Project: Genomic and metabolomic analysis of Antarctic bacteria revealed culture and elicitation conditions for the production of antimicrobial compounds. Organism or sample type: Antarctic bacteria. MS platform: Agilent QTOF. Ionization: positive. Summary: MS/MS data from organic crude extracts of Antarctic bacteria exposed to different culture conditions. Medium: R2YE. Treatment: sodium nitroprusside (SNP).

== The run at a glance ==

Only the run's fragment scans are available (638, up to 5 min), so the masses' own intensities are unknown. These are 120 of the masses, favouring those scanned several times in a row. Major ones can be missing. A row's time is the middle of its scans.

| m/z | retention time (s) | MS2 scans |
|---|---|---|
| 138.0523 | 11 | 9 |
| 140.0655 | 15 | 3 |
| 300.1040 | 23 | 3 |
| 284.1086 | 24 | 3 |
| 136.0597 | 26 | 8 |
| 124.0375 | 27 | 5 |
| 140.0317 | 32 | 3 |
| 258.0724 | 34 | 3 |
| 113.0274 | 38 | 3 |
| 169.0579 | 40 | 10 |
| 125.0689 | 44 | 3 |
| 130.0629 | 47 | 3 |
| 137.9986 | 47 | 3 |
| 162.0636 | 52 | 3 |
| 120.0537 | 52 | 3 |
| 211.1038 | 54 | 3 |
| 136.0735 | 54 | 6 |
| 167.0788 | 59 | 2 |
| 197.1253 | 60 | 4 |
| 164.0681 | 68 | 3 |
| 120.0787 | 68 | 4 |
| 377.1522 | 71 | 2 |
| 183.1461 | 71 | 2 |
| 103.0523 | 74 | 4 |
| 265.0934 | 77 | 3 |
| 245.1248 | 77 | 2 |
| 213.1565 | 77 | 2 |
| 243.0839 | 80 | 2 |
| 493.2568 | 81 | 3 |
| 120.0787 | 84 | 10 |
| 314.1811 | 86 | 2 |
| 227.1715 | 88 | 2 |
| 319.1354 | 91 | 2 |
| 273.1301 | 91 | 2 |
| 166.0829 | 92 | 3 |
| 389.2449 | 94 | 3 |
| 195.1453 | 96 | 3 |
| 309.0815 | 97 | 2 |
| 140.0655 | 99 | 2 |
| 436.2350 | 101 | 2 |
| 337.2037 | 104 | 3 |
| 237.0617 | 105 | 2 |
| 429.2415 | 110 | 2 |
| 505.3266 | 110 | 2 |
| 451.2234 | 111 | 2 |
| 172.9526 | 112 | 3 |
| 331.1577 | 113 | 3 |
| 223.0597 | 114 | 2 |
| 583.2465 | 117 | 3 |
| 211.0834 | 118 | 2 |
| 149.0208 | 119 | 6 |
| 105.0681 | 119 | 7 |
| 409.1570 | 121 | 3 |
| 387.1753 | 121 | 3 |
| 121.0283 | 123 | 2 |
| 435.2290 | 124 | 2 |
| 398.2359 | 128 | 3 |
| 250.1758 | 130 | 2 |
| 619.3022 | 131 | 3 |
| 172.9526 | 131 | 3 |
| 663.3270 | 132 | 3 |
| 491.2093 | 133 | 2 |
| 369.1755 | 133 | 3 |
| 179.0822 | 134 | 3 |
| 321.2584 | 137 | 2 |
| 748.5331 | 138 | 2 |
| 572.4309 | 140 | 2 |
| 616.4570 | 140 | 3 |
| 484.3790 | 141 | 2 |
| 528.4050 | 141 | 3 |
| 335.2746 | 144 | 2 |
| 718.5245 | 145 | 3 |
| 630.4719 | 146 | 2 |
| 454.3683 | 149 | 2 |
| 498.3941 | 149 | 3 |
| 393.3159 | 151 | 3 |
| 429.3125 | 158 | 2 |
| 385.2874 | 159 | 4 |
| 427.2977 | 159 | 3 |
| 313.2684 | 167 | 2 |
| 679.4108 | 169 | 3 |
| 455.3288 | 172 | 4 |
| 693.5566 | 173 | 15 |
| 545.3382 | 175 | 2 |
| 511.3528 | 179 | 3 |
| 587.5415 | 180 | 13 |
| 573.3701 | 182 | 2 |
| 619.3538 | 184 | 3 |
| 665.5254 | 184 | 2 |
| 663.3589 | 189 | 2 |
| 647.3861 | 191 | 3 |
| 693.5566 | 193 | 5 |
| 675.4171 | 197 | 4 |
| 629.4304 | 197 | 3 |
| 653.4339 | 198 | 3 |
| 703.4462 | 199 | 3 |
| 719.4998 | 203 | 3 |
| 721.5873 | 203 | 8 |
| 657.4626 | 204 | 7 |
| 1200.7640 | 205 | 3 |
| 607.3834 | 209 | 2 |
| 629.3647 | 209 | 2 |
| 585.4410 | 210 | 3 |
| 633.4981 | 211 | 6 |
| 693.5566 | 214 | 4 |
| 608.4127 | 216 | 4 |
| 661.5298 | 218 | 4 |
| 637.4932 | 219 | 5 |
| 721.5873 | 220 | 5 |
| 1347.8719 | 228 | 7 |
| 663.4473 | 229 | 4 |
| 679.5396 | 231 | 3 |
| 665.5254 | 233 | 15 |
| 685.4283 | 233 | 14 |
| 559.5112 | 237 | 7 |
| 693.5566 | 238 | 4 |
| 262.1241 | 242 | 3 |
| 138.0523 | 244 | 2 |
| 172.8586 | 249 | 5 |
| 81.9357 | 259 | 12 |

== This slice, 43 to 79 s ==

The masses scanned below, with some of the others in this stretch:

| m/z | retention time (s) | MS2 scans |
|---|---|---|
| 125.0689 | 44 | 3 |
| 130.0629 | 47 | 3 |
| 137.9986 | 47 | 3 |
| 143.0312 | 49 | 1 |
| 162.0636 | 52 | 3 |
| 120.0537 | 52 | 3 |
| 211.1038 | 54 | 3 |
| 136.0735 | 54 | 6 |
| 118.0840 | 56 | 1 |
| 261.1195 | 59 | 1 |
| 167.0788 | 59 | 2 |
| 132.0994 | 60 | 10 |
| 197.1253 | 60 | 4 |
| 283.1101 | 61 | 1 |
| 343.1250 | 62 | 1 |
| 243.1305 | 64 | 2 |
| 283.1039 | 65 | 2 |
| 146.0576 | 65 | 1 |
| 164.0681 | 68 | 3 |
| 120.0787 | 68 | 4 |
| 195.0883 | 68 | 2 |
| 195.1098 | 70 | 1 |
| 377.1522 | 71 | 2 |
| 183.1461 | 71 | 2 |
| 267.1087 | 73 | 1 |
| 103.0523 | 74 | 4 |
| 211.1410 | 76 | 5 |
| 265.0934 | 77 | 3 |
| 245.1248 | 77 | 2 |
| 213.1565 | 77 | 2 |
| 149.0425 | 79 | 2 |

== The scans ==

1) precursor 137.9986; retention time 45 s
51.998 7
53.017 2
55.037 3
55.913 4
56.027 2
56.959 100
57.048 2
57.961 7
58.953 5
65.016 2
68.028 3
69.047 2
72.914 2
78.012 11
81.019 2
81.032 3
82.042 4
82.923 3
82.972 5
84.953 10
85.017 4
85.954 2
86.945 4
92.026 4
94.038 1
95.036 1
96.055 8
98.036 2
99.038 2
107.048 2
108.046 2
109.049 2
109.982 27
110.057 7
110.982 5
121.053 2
Likely inorganic or metal-containing ion.

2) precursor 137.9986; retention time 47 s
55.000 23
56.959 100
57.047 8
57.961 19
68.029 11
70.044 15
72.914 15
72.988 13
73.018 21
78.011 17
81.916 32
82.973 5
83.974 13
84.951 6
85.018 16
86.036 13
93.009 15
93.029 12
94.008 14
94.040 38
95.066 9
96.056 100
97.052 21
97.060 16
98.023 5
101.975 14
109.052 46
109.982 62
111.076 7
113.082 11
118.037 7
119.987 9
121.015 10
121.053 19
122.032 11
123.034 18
Likely inorganic or metal-containing ion. A better scan would help confirm this.

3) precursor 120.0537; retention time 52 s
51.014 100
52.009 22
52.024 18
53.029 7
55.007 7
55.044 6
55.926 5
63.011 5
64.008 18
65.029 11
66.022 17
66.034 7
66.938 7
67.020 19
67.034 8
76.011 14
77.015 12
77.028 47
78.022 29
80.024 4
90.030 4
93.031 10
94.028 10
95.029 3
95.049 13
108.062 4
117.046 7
Mass differences fit 3 H2O to 66.022. By mass alone: 66.034 C4H4N+. No formula scored well. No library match.

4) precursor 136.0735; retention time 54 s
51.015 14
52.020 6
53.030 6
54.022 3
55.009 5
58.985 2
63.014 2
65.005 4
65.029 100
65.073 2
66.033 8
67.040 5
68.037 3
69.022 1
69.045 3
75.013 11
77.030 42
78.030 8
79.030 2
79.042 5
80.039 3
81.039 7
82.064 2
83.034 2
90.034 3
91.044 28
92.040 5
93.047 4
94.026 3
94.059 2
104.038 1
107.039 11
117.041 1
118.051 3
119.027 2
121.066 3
Tentative composition C6H11NNaO+. This ion alone may not settle the call. Some main peaks are unassigned, so the spectrum may be mixed.

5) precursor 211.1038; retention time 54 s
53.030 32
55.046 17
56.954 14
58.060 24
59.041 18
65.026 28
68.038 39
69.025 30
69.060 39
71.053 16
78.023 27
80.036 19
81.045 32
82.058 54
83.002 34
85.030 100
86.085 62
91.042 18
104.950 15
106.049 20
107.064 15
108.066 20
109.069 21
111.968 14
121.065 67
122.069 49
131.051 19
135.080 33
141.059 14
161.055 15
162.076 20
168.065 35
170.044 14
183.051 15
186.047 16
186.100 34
By mass alone: 106.049 C3H8NO3+. No formula scored well. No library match.

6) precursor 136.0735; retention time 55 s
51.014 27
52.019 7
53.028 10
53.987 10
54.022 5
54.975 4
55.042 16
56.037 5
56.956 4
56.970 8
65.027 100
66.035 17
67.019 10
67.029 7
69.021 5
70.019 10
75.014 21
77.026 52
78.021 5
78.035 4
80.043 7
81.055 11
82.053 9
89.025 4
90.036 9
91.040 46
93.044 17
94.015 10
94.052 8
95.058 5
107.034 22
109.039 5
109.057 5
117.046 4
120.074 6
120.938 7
Tentative composition C6H11NNaO+. This ion alone may not settle the call.

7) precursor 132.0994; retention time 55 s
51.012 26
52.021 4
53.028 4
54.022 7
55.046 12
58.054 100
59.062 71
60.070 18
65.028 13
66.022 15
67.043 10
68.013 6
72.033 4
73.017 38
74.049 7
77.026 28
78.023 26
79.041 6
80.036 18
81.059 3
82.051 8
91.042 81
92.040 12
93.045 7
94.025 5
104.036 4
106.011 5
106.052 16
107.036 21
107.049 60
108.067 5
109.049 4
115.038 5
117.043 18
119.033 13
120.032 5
No formula scored well. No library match.

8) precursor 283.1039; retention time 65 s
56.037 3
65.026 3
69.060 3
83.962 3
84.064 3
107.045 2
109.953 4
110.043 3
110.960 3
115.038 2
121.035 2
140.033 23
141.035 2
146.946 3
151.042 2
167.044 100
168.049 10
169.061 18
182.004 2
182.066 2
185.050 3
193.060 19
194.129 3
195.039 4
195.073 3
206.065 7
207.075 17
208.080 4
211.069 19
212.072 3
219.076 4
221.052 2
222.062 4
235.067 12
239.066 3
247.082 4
Tentative composition C16H15N2O3+. A better scan would help confirm this.
Annotated peaks: 219.076 = C11H11N2O3+ loss of C5H4; 207.075 = C10H11N2O3+ loss of C6H4; 193.060 = C9H9N2O3+ loss of C7H6; 169.061 = C7H9N2O3+; 167.044 = C7H7N2O3+; 140.033 = C6H6NO3+

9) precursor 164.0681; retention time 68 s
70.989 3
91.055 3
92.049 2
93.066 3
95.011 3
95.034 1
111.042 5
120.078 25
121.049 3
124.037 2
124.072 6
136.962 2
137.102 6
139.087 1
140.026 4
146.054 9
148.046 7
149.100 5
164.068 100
Tentative composition C7H11NNaO2+. This ion alone may not settle the call.
Annotated peaks: 164.068 = precursor; 120.078 = C6H11NNa+ loss of CO2; 111.042 = C4H8NaO2+ loss of C3H3N; 95.011 = C3H4NaO2+ loss of C4H7N; 92.049 = C6H6N+; 91.055 = C7H7+

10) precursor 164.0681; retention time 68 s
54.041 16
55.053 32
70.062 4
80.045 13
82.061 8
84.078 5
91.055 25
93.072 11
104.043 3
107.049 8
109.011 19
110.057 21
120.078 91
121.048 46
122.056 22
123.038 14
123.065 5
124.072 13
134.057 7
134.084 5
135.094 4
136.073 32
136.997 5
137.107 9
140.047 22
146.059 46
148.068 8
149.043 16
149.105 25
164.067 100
Tentative composition C7H11NNaO2+. This ion alone may not settle the call.
Annotated peaks: 164.067 = precursor; 146.059 = C7H9NNaO+ loss of H2O; 136.073 = C6H11NNaO+ loss of CO; 134.057 = C6H9NNaO+ loss of CH2O; 122.056 = C5H9NNaO+ loss of C2H2O; 120.078 = C6H11NNa+ loss of CO2; 110.057 = C4H9NNaO+ loss of C3H2O; 107.049 = C7H7O+; 91.055 = C7H7+; 82.061 = C3H9NNa+ loss of C4H2O2; 55.053 = C4H7+

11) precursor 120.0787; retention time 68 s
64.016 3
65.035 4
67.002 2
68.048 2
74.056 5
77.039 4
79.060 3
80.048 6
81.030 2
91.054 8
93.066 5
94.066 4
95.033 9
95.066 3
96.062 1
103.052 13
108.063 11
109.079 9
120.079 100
Mass differences fit NH3 to 103.052, C4H8 to 64.016. By mass alone: 91.054 C7H7+. No formula scored well. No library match.

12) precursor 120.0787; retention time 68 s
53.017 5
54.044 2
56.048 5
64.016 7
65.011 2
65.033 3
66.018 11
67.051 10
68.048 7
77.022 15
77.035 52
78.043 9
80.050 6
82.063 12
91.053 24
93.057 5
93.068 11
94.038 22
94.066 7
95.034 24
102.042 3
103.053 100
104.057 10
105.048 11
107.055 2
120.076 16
Mass differences fit NH3 to 103.053, HCN to 93.068. No formula scored well. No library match.

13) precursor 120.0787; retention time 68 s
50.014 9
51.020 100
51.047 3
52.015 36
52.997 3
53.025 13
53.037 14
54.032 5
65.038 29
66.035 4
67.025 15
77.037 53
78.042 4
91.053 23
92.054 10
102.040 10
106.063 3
Ion formula C8H10N+; adduct and structure open. Some main peaks are unassigned, so the spectrum may be mixed.

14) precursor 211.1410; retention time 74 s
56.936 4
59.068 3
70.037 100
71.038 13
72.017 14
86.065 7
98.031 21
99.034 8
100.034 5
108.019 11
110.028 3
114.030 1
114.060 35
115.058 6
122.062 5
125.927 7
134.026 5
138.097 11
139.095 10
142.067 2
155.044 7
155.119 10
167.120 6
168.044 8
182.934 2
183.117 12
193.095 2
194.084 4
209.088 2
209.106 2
Tentative composition C11H19N2O2+. A better scan would help confirm this. Some main peaks are unassigned, so the spectrum may be mixed.

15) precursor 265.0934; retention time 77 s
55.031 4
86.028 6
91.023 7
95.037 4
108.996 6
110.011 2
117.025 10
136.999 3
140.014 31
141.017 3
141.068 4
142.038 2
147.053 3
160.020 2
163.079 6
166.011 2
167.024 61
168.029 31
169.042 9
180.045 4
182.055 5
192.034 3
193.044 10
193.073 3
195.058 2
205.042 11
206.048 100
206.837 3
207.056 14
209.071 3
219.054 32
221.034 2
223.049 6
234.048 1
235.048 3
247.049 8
[M+H]+ of C16H12N2O2; best candidate, uncertain: Perlolyrine, OCc1ccc(-c2nccc3c2[nH]c2ccccc23)o1. A better scan would help confirm this.
Annotated peaks: 223.049 = C13H7N2O2+ loss of C3H6; 207.056 = C13H7N2O+ loss of C3H6O; 141.068 = C11H9+
Chance of each structure for C16H12N2O2 [M+H]+: 53% Perlolyrine, OCc1ccc(-c2nccc3c2[nH]c2ccccc23)o1; 47% other

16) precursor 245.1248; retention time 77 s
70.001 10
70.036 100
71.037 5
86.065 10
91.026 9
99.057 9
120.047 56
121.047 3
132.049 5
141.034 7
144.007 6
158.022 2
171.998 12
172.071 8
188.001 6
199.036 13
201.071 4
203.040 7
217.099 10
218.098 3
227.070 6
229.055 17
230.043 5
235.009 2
Tentative composition C14H17N2O2+. A better scan would help confirm this.

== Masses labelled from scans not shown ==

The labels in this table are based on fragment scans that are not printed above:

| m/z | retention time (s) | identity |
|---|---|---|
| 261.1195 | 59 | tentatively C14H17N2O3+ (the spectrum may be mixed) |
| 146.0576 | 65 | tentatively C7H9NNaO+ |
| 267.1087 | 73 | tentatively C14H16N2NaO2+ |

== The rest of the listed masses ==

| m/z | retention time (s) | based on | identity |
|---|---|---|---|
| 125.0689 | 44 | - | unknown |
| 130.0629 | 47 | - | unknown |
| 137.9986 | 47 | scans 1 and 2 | probably an inorganic or metal-containing ion |
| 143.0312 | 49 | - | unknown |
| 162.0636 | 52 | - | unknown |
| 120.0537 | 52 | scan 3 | unknown |
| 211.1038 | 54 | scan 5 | unknown |
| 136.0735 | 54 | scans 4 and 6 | tentatively C6H11NNaO+ (the spectrum may be mixed) |
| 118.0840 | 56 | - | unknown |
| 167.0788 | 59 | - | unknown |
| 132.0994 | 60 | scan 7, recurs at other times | unknown (perhaps background, or a peak's tail) |
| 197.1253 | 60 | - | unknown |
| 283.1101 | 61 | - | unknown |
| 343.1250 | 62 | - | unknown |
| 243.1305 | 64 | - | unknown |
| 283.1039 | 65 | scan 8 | tentatively C16H15N2O3+ |
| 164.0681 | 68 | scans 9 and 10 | tentatively C7H11NNaO2+ |
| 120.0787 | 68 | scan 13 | probably C8H10N+ (the spectrum may be mixed) |
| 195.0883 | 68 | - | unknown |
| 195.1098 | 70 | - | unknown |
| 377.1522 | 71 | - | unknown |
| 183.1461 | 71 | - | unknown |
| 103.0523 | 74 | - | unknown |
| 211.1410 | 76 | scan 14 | tentatively C11H19N2O2+ (the spectrum may be mixed) |
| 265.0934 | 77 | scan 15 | tentatively Perlolyrine, C16H12N2O2 [M+H]+ |
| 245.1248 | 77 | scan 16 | tentatively C14H17N2O2+ |
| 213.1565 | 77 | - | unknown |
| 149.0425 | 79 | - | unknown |